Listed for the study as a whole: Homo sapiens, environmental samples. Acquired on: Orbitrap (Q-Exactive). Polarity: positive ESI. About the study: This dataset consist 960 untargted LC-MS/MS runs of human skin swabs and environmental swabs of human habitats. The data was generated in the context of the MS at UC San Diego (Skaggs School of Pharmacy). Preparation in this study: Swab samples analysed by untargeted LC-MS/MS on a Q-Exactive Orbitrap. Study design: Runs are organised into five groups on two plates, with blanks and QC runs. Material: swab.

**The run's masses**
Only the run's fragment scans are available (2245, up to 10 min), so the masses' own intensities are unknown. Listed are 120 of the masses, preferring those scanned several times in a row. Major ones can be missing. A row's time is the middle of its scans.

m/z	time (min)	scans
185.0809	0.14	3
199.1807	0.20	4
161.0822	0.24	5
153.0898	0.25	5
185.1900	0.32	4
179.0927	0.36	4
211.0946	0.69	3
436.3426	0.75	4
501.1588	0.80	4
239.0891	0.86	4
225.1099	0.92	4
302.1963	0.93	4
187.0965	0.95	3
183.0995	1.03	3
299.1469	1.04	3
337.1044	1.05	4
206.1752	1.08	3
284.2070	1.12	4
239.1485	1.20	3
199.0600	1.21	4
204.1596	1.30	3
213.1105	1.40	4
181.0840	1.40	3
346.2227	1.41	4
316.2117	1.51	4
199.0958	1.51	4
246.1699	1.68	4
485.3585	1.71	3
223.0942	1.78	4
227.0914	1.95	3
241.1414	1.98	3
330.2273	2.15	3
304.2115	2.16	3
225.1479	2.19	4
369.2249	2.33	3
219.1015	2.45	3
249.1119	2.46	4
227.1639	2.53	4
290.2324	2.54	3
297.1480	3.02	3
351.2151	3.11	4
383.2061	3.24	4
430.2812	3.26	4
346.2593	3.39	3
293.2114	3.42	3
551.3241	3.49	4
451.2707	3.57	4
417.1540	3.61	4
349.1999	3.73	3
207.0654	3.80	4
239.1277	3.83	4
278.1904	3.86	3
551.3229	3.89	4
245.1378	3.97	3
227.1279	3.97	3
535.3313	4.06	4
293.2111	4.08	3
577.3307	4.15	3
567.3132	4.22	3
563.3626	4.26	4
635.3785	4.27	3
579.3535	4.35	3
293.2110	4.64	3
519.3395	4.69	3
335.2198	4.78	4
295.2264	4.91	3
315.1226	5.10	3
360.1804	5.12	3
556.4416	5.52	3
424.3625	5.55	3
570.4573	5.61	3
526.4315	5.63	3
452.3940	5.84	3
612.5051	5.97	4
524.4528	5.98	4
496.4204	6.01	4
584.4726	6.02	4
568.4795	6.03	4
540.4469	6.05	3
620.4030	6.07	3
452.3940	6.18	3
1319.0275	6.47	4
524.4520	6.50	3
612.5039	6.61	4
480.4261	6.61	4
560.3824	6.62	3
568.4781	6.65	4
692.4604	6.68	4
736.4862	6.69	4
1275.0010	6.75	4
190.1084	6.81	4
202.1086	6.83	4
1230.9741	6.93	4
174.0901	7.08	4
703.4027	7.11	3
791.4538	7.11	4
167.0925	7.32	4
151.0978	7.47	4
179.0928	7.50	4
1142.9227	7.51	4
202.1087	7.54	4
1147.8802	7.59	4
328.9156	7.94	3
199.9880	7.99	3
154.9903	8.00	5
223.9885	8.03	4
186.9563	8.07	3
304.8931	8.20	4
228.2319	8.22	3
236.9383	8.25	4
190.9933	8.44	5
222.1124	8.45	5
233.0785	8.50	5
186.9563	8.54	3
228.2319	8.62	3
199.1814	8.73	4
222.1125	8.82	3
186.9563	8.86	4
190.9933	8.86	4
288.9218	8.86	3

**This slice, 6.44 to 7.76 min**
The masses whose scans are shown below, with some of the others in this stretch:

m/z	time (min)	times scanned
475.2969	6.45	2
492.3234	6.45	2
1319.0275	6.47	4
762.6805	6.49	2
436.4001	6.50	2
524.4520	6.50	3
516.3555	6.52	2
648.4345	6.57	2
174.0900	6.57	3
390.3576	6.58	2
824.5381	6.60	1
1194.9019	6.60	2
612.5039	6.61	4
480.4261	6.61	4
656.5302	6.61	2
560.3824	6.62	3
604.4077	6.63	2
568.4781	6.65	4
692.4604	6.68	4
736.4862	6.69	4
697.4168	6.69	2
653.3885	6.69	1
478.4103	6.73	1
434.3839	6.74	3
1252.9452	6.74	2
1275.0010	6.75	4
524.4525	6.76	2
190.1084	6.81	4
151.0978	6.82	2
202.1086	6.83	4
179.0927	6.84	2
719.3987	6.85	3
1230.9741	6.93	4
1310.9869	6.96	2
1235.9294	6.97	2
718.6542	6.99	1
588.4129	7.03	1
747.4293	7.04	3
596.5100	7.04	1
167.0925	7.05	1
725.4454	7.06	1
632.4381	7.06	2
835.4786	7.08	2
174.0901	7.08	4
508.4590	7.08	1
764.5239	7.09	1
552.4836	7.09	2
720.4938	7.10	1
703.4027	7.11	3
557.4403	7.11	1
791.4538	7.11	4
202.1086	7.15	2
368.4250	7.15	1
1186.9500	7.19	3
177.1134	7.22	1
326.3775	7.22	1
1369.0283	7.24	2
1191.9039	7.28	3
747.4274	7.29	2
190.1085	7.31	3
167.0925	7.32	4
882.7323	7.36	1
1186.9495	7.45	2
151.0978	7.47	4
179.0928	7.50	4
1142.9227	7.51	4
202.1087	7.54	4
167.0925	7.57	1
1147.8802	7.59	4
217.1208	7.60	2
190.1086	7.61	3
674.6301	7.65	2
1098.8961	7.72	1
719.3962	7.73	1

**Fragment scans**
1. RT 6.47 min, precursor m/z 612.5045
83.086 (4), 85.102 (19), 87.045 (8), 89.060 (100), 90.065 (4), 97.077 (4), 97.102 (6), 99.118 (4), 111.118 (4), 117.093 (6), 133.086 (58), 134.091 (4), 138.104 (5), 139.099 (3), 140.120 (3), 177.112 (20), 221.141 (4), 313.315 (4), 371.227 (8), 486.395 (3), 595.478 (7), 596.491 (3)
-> [M+NH4]+ of C32H66O9; a weak lead is CCCCCCCCCCCCCCCCOCCOCCOCCOCCOCCOCCOCCOCCO or something close to it. Class: Organooxygen compounds.
Peaks:
595.478: C32H67O9+ loss of NH3
371.227: C16H35O9+
97.102: C7H13+
87.045: C4H7O2+
85.102: C6H13+
83.086: C6H11+

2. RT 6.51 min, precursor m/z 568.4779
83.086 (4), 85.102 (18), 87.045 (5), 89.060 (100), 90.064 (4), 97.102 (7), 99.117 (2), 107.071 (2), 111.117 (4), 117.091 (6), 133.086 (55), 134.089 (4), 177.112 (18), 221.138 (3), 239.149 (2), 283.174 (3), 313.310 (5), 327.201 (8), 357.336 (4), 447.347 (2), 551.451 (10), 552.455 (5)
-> [M+NH4]+ of C30H62O8; a weak lead is CCCCCCCCCCCCCCCCOCCOCCOCCOCCOCCOCCOCCO or something close to it. Class: Organooxygen compounds.
Peaks:
551.451: C30H63O8+ loss of NH3
327.201: C14H31O8+
117.091: C6H13O2+
97.102: C7H13+
87.045: C4H7O2+
85.102: C6H13+
83.086: C6H11+

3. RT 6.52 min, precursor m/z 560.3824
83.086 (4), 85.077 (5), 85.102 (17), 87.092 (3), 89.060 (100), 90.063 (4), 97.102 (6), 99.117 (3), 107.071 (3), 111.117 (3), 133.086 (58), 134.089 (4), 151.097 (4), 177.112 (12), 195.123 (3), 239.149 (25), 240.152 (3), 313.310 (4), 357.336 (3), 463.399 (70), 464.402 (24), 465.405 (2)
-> [M+NH4]+ of C26H54O9S; a weak lead is CCCCCCCCCCCCCCCCOCCOCCOCCOCCOCCOS(=O)(=O)O or something close to it. Class: Organic sulfuric acids and derivatives.
Peaks:
463.399: C26H55O6+ loss of H3NO3S
313.310: C20H41O2+
239.149: C10H23O6+
177.112: C8H17O4+
151.097: C6H15O4+
133.086: C6H13O3+
97.102: C7H13+
89.060: C4H9O2+
85.102: C6H13+
83.086: C6H11+

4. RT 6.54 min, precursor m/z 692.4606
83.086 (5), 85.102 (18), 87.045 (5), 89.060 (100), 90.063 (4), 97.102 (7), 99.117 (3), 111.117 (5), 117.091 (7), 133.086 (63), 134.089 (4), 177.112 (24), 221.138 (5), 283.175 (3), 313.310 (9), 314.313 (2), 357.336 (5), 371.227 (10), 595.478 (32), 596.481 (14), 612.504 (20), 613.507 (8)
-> Mass differences fit SO3 to 612.504. Fragments with one fitting formula: 133.086 C6H13O3+, 117.091 C6H13O2+, 97.102 C7H13+, 89.060 C4H9O2+, 87.045 C4H7O2+, 85.102 C6H13+. Possible markers: 133.086 (polyethylene glycol unit), 89.060 (polyethylene glycol unit).

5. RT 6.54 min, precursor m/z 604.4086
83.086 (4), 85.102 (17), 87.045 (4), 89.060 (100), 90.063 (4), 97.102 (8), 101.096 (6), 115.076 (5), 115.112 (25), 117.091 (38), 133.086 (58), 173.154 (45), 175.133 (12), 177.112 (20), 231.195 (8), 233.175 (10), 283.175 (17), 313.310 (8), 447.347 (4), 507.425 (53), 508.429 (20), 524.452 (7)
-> [M+NH4]+ of C28H58O10S; a weak lead is CCCCCCCCCCCCCCCCOCCOCCOCCOCCOCCOCCOS(=O)(=O)O or something close to it. Class: Organic sulfuric acids and derivatives.
Peaks:
507.425: C28H59O7+ loss of H3NO3S
313.310: C20H41O2+
283.175: C12H27O7+
233.175: C12H25O4+
231.195: C13H27O3+
177.112: C8H17O4+
175.133: C9H19O3+
173.154: C10H21O2+
133.086: C6H13O3+
117.091: C6H13O2+
115.112: C7H15O+
115.076: C6H11O2+
101.096: C6H13O+
97.102: C7H13+
89.060: C4H9O2+
87.045: C4H7O2+
85.102: C6H13+
83.086: C6H11+

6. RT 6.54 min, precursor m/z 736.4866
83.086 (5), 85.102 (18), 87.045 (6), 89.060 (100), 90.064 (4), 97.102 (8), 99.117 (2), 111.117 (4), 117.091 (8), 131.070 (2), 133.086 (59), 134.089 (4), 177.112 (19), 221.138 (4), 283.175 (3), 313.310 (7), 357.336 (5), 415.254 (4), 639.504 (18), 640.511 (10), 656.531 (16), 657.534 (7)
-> [M+NH4]+ of C34H70O13S; a weak lead is CCCCCCCCCCCCCCCCOCCOCCOCCOCCOCCOCCOCCOCCOCCOS(=O)(=O)O or something close to it.
Peaks:
639.504: C34H71O10+ loss of H3NO3S
415.254: C18H39O10+
357.336: C22H45O3+
313.310: C20H41O2+
221.138: C10H21O5+
177.112: C8H17O4+
133.086: C6H13O3+
117.091: C6H13O2+
111.117: C8H15+
97.102: C7H13+
89.060: C4H9O2+
87.045: C4H7O2+
85.102: C6H13+
83.086: C6H11+

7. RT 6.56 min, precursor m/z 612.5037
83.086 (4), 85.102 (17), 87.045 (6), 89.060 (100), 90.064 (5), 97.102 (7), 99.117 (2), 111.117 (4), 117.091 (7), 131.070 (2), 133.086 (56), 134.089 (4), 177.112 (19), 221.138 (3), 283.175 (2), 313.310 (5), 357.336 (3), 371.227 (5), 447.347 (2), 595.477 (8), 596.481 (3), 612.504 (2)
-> [M+NH4]+ of C32H66O9; a weak lead is CCCCCCCCCCCCCCCCOCCOCCOCCOCCOCCOCCOCCOCCO or something close to it. Class: Organooxygen compounds.
Peaks:
612.504: C32H70NO9+ precursor
595.477: C32H67O9+ loss of NH3
371.227: C16H35O9+
313.310: C20H41O2+
117.091: C6H13O2+
97.102: C7H13+
87.045: C4H7O2+
85.102: C6H13+
83.086: C6H11+

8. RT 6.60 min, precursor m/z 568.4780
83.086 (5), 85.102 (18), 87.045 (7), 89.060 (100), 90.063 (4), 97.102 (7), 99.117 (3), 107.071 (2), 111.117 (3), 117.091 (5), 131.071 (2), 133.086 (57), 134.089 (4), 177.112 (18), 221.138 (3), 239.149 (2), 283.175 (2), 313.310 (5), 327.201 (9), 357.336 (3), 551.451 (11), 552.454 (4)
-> [M+NH4]+ of C30H62O8; a weak lead is CCCCCCCCCCCCCCCCOCCOCCOCCOCCOCCOCCOCCO or something close to it. Class: Organooxygen compounds.
Peaks:
551.451: C30H63O8+ loss of NH3
327.201: C14H31O8+
117.091: C6H13O2+
97.102: C7H13+
87.045: C4H7O2+
85.102: C6H13+
83.086: C6H11+

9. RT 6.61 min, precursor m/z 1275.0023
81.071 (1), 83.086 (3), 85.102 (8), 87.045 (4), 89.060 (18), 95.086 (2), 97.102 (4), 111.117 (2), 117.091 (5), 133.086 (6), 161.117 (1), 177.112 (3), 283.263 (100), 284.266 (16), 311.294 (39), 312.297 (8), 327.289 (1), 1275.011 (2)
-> Fragments with one fitting formula: 133.086 C6H13O3+, 117.091 C6H13O2+, 89.060 C4H9O2+, 85.102 C6H13+. Possible markers: 89.060 (polyethylene glycol unit).

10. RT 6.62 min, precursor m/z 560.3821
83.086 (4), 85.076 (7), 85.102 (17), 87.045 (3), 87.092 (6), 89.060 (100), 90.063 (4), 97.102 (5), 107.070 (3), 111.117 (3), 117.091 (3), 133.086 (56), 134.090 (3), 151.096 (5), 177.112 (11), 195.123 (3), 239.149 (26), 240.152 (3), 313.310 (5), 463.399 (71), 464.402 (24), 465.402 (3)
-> [M+NH4]+ of C26H54O9S; a weak lead is CCCCCCCCCCCCCCCCOCCOCCOCCOCCOCCOS(=O)(=O)O or something close to it. Class: Organic sulfuric acids and derivatives.
Peaks:
463.399: C26H55O6+ loss of H3NO3S
313.310: C20H41O2+
239.149: C10H23O6+
177.112: C8H17O4+
151.096: C6H15O4+
133.086: C6H13O3+
97.102: C7H13+
89.060: C4H9O2+
85.102: C6H13+

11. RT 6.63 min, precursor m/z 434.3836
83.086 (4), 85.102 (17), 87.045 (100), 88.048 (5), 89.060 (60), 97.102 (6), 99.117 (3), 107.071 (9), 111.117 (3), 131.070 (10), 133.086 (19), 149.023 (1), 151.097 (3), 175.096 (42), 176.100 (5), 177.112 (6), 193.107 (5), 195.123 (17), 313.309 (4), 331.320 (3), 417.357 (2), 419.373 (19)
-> C24H52NO5+; most likely C24H48O5 as [M+NH4]+. No structure assigned.
Candidates for C24H48O5 [M+NH4]+, with the chance of each:
2-[2-(2-hexadecoxyethoxy)ethoxy]ethyl acetate, CCCCCCCCCCCCCCCCOCCOCCOCCOC(C)=O: 0.41
not listed: 0.59
Peaks:
195.123: C8H19O5+
193.107: C8H17O5+
175.096: C8H15O4+
131.070: C6H11O3+
107.071: C4H11O3+
97.102: C7H13+
87.045: C4H7O2+
85.102: C6H13+

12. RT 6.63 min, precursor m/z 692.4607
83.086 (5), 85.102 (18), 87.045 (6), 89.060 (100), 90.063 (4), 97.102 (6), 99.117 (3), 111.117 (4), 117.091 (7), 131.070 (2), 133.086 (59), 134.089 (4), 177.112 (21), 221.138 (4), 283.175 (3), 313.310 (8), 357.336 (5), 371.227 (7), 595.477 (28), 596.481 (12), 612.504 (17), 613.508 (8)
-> Mass differences fit SO3 to 612.504. Fragments with one fitting formula: 133.086 C6H13O3+, 117.091 C6H13O2+, 97.102 C7H13+, 89.060 C4H9O2+, 87.045 C4H7O2+, 85.102 C6H13+. Possible markers: 133.086 (polyethylene glycol unit), 89.060 (polyethylene glycol unit).

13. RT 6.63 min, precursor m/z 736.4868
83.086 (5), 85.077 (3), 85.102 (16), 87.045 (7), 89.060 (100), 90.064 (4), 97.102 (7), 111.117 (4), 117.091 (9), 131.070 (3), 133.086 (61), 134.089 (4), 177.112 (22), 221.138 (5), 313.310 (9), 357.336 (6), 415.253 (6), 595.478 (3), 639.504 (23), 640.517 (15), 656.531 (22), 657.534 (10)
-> [M+NH4]+ of C34H70O13S; a weak lead is CCCCCCCCCCCCCCCCOCCOCCOCCOCCOCCOCCOCCOCCOCCOS(=O)(=O)O or something close to it.
Peaks:
639.504: C34H71O10+ loss of H3NO3S
415.253: C18H39O10+
357.336: C22H45O3+
313.310: C20H41O2+
221.138: C10H21O5+
177.112: C8H17O4+
133.086: C6H13O3+
117.091: C6H13O2+
97.102: C7H13+
89.060: C4H9O2+
87.045: C4H7O2+
85.102: C6H13+
83.086: C6H11+

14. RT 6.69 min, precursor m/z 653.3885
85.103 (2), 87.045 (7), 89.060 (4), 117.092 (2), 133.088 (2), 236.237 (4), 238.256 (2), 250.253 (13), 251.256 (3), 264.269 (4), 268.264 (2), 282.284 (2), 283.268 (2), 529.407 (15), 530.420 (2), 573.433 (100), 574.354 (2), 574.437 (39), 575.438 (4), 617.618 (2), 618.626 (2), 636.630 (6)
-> Tentative composition C30H62NaO11S+. Another ion of the same compound would help confirm this.
Peaks:
573.433: C30H62NaO8+ loss of SO3
529.407: C28H58NaO7+
89.060: C4H9O2+
87.045: C4H7O2+

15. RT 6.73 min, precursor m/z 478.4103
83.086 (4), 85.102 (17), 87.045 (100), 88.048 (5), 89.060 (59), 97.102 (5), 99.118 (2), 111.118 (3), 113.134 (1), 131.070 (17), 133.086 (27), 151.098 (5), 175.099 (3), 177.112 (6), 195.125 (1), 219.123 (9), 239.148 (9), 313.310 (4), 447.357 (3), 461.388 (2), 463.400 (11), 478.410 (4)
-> Tentative composition C26H56NO6+.
Peaks:
478.410: C26H56NO6+ precursor
239.148: C10H23O6+
219.123: C10H19O5+
131.070: C6H11O3+
97.102: C7H13+
87.045: C4H7O2+
85.102: C6H13+
83.086: C6H11+

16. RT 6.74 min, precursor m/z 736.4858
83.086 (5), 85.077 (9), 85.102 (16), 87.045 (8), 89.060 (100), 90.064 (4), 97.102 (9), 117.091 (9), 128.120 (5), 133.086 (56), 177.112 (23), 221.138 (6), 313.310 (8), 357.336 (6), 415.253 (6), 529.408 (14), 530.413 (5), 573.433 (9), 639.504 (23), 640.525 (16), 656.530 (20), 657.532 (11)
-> [M+NH4]+ of C34H70O13S; a weak lead is CCCCCCCCCCCCCCCCOCCOCCOCCOCCOCCOCCOCCOCCOCCOS(=O)(=O)O or something close to it.
Peaks:
639.504: C34H71O10+ loss of H3NO3S
415.253: C18H39O10+
357.336: C22H45O3+
313.310: C20H41O2+
221.138: C10H21O5+
177.112: C8H17O4+
133.086: C6H13O3+
117.091: C6H13O2+
97.102: C7H13+
89.060: C4H9O2+
87.045: C4H7O2+
85.102: C6H13+
83.086: C6H11+

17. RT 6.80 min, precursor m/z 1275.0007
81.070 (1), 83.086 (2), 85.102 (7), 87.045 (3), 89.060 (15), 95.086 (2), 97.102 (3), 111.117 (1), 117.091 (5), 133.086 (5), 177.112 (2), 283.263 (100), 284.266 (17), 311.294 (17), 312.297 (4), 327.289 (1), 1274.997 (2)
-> Fragments with one fitting formula: 133.086 C6H13O3+, 89.060 C4H9O2+, 85.102 C6H13+.

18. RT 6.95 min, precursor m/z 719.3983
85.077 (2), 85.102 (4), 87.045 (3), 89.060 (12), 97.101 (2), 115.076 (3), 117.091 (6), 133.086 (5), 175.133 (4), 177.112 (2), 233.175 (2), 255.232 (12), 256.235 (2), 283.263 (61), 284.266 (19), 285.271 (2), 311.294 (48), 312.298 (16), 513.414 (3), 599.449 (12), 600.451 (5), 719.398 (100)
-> Fragments with one fitting formula: 133.086 C6H13O3+, 117.091 C6H13O2+, 115.076 C6H11O2+, 89.060 C4H9O2+, 87.045 C4H7O2+, 85.102 C6H13+. Possible markers: 89.060 (polyethylene glycol unit).

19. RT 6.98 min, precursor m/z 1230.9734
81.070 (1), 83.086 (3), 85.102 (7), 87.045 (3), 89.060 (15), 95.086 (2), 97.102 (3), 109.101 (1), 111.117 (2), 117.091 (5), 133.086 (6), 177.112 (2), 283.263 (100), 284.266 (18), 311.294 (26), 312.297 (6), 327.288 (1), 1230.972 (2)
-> Fragments with one fitting formula: 133.086 C6H13O3+, 89.060 C4H9O2+, 85.102 C6H13+.

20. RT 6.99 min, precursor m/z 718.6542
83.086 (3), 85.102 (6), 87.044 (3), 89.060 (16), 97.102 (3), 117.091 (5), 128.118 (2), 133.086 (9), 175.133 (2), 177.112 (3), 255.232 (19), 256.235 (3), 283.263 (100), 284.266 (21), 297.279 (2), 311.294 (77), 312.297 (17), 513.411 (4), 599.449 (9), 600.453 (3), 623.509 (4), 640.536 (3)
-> Tentative formulas, best first: C42H88NO7+, score 0.64. Under C42H88NO7+: fragment formulas: 311.294 C20H39O2+, 283.263 C18H35O2+, 255.232 C16H31O2+, 117.091 C6H13O2+, 85.102 C6H13+.

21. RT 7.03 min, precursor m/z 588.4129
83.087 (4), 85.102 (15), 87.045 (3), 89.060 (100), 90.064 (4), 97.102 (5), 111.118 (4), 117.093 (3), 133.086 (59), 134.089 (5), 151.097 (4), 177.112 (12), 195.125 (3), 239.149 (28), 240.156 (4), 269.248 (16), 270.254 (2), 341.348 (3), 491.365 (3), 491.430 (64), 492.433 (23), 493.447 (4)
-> Fragments with one fitting formula: 133.086 C6H13O3+, 97.102 C7H13+, 89.060 C4H9O2+, 85.102 C6H13+. Possible markers: 133.086 (polyethylene glycol unit), 89.060 (polyethylene glycol unit).

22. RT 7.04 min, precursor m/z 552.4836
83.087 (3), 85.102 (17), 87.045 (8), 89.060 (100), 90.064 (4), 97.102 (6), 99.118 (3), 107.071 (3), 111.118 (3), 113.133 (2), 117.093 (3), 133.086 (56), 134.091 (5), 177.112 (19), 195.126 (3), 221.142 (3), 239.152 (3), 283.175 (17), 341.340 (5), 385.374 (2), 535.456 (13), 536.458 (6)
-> Likely CCCCCCCCCCCCCCCCCCOCCOCCOCCOCCOCCOCCO or a close isomer (C30H62O7, [M+NH4]+). Class: Organooxygen compounds.
Peaks:
535.456: C30H63O7+ loss of NH3
283.175: C12H27O7+
97.102: C7H13+
87.045: C4H7O2+
85.102: C6H13+

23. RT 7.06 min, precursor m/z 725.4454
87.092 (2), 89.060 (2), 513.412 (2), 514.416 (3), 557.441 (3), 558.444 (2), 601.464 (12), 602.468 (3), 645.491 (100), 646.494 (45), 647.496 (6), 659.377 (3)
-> Mass differences fit SO3 to 645.491. Tentative formulas, best first: C43H67O5P2+, score 0.08.

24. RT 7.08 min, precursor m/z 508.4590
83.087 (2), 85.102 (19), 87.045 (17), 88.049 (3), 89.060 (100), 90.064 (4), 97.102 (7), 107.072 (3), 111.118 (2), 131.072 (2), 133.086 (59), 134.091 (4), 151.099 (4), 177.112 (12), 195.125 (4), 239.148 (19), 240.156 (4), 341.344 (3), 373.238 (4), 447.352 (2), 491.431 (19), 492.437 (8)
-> [M+NH4]+ of C28H58O6; a weak lead is 2-[2-[2-[2-(2-octadecoxyethoxy)ethoxy]ethoxy]ethoxy]ethanol, CCCCCCCCCCCCCCCCCCOCCOCCOCCOCCOCCO or something close to it. Class: Organooxygen compounds.
Peaks:
491.431: C28H59O6+ loss of NH3
239.148: C10H23O6+
97.102: C7H13+
87.045: C4H7O2+
85.102: C6H13+

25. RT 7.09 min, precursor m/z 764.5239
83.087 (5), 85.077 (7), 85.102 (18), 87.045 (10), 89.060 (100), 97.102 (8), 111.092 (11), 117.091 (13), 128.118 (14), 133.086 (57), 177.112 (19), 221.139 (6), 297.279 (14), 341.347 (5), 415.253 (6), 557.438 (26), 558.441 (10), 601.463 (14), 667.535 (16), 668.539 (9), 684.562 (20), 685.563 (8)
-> Fragments with one fitting formula: 133.086 C6H13O3+, 128.118 C6H14N3+, 117.091 C6H13O2+, 111.092 C6H11N2+, 97.102 C7H13+, 89.060 C4H9O2+, 87.045 C4H7O2+, 85.102 C6H13+, 85.077 C4H9N2+. Possible markers: 133.086 (polyethylene glycol unit), 89.060 (polyethylene glycol unit).

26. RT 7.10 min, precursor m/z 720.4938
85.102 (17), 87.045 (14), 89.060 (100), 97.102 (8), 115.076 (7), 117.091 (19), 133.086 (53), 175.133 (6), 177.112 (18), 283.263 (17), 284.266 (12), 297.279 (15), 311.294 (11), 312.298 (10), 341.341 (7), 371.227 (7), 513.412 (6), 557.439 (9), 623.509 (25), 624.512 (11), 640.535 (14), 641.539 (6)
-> Fragments with one fitting formula: 133.086 C6H13O3+, 117.091 C6H13O2+, 115.076 C6H11O2+, 97.102 C7H13+, 89.060 C4H9O2+, 87.045 C4H7O2+, 85.102 C6H13+. Possible markers: 133.086 (polyethylene glycol unit), 89.060 (polyethylene glycol unit).

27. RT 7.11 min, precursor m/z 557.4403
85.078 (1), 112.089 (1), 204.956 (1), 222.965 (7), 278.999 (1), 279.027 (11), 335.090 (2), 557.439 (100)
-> Elutes with scan 22, and together they fit one molecule, C30H62O7, as [M+NH4]+ there and [M+Na]+ here. That would make the ion C30H62NaO7+.

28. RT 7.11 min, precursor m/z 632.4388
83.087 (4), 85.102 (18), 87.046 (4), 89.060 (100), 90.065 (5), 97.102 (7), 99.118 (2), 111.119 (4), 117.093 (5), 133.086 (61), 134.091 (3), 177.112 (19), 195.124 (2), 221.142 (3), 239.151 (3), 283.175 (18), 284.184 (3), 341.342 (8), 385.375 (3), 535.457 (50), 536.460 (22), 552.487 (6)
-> Fragments with one fitting formula: 133.086 C6H13O3+, 97.102 C7H13+, 89.060 C4H9O2+, 85.102 C6H13+. Possible markers: 133.086 (polyethylene glycol unit), 89.060 (polyethylene glycol unit).

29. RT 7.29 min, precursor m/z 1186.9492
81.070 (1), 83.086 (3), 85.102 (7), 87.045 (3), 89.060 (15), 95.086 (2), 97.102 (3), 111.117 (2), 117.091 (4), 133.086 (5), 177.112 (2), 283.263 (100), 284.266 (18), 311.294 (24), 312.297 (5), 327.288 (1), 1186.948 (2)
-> Fragments with one fitting formula: 89.060 C4H9O2+, 85.102 C6H13+. Possible markers: 89.060 (polyethylene glycol unit).

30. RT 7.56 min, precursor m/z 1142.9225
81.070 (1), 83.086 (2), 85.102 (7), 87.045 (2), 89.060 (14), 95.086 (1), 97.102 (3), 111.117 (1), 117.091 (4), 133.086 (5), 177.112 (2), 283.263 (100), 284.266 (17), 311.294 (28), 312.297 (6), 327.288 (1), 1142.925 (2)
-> Fragments with one fitting formula: 89.060 C4H9O2+, 85.102 C6H13+.

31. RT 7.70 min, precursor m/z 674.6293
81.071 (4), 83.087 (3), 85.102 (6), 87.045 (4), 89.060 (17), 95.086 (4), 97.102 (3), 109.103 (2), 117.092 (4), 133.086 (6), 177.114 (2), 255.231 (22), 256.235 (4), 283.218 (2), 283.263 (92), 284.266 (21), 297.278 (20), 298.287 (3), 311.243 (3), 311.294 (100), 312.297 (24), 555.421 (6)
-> Tentative formulas, best first: C40H84NO6+, score 0.72. The first would be C40H80O6 as [M+NH4]+. Under C40H84NO6+: peaks explained: 311.294 C20H39O2+, 297.278 C19H37O2+, 283.263 C18H35O2+, 255.231 C16H31O2+, 95.086 C7H11+, 87.045 C4H7O2+, 85.102 C6H13+.

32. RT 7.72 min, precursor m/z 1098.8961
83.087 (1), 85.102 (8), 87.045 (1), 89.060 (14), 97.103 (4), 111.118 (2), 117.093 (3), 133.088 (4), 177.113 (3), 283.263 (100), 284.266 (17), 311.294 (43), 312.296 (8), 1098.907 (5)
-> Fragments with one fitting formula: 89.060 C4H9O2+, 85.102 C6H13+.

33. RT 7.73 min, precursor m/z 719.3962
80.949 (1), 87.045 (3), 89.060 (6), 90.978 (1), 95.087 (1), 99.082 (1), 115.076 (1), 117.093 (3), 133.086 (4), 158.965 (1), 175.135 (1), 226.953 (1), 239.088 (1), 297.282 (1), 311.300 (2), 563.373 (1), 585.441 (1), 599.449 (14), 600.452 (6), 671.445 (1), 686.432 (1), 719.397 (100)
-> Fragments with one fitting formula: 133.086 C6H13O3+, 115.076 C6H11O2+, 89.060 C4H9O2+. Possible markers: 133.086 (polyethylene glycol unit), 89.060 (polyethylene glycol unit).

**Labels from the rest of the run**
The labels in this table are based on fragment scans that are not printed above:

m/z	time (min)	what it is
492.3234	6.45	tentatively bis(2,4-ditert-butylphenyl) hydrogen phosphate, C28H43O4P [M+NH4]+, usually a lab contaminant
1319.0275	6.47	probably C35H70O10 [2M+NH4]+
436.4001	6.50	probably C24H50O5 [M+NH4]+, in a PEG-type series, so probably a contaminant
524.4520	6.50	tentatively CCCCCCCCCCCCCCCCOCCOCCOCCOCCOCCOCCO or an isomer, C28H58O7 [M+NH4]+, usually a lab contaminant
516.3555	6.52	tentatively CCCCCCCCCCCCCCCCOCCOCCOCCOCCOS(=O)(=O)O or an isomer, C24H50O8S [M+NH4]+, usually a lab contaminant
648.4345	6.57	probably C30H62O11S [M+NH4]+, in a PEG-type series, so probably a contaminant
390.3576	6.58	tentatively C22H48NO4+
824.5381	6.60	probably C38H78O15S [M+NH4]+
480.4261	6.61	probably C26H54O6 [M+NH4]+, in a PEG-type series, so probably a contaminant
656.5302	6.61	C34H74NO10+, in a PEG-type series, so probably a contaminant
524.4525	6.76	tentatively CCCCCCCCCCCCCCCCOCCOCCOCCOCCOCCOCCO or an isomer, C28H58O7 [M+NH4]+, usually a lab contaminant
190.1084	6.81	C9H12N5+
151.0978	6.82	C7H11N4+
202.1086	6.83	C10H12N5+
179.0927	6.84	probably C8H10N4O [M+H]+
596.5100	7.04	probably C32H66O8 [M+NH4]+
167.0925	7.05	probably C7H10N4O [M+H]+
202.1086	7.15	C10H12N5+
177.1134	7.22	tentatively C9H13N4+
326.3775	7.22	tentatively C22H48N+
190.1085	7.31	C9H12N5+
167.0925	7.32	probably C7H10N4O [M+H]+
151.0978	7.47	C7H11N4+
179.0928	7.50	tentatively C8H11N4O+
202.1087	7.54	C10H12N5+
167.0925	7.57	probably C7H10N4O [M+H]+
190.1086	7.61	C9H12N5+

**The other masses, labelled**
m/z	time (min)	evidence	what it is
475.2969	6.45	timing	probably [M+H]+ of the molecule that gives 492.3234 (C28H43O4P), usually a lab contaminant
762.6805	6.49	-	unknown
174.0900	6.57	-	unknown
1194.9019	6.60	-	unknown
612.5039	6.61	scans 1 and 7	tentatively CCCCCCCCCCCCCCCCOCCOCCOCCOCCOCCOCCOCCOCCO or an isomer, C32H66O9 [M+NH4]+, usually a lab contaminant
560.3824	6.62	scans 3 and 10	tentatively CCCCCCCCCCCCCCCCOCCOCCOCCOCCOCCOS(=O)(=O)O or an isomer, C26H54O9S [M+NH4]+, usually a lab contaminant
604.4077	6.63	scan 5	tentatively CCCCCCCCCCCCCCCCOCCOCCOCCOCCOCCOCCOS(=O)(=O)O or an isomer, C28H58O10S [M+NH4]+, usually a lab contaminant
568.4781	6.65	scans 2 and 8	tentatively CCCCCCCCCCCCCCCCOCCOCCOCCOCCOCCOCCOCCO or an isomer, C30H62O8 [M+NH4]+, usually a lab contaminant
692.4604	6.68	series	likely a PEG-type polymer or detergent, in a series 44.026 Da apart in neutral mass
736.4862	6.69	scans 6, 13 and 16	tentatively CCCCCCCCCCCCCCCCOCCOCCOCCOCCOCCOCCOCCOCCOCCOS(=O)(=O)O or an isomer, C34H70O13S [M+NH4]+, usually a lab contaminant
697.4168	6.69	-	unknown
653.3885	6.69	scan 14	tentatively C30H62NaO11S+
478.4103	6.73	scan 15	tentatively C26H56NO6+
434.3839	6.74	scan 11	probably C24H48O5 [M+NH4]+
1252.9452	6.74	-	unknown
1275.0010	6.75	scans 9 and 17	unknown
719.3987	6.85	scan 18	unknown
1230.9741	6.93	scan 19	unknown
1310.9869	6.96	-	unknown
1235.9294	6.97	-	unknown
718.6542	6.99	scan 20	unknown
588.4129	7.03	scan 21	unknown
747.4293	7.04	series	likely a PEG-type polymer or detergent, in a series 44.026 Da apart in neutral mass
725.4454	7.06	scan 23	unknown
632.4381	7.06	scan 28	unknown
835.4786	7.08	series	likely a PEG-type polymer or detergent, in a series 44.026 Da apart in neutral mass
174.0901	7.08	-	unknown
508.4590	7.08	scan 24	tentatively 2-[2-[2-[2-(2-octadecoxyethoxy)ethoxy]ethoxy]ethoxy]ethanol or an isomer, C28H58O6 [M+NH4]+, usually a lab contaminant
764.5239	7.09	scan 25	unknown
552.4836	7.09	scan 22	likely CCCCCCCCCCCCCCCCCCOCCOCCOCCOCCOCCOCCO or an isomer, C30H62O7 [M+NH4]+, usually a lab contaminant
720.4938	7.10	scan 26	unknown
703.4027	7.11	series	likely a PEG-type polymer or detergent, in a series 44.026 Da apart in neutral mass
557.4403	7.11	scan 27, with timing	probably [M+Na]+ of the molecule that gives 552.4836 (likely CCCCCCCCCCCCCCCCCCOCCOCCOCCOCCOCCOCCO or an isomer), usually a lab contaminant
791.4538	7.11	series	likely a PEG-type polymer or detergent, in a series 44.026 Da apart in neutral mass
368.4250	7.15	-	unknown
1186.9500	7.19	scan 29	unknown
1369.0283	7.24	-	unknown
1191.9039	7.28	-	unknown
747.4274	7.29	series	likely a PEG-type polymer or detergent, in a series 44.026 Da apart in neutral mass
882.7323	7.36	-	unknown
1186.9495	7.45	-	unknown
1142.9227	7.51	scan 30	unknown
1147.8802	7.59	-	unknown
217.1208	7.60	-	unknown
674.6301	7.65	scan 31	unknown
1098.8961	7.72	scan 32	unknown
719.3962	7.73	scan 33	unknown

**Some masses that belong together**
- At 6.45 min, 2 masses probably come from one molecule, tentatively bis(2,4-ditert-butylphenyl) hydrogen phosphate (C28H43O4P), usually a lab contaminant: 492.3234 [M+NH4]+ and 475.2969 [M+H]+.
- At 7.09 min, 2 masses probably come from one molecule, likely CCCCCCCCCCCCCCCCCCOCCOCCOCCOCCOCCOCCO or an isomer (C30H62O7), usually a lab contaminant: 552.4836 [M+NH4]+ and 557.4403 [M+Na]+.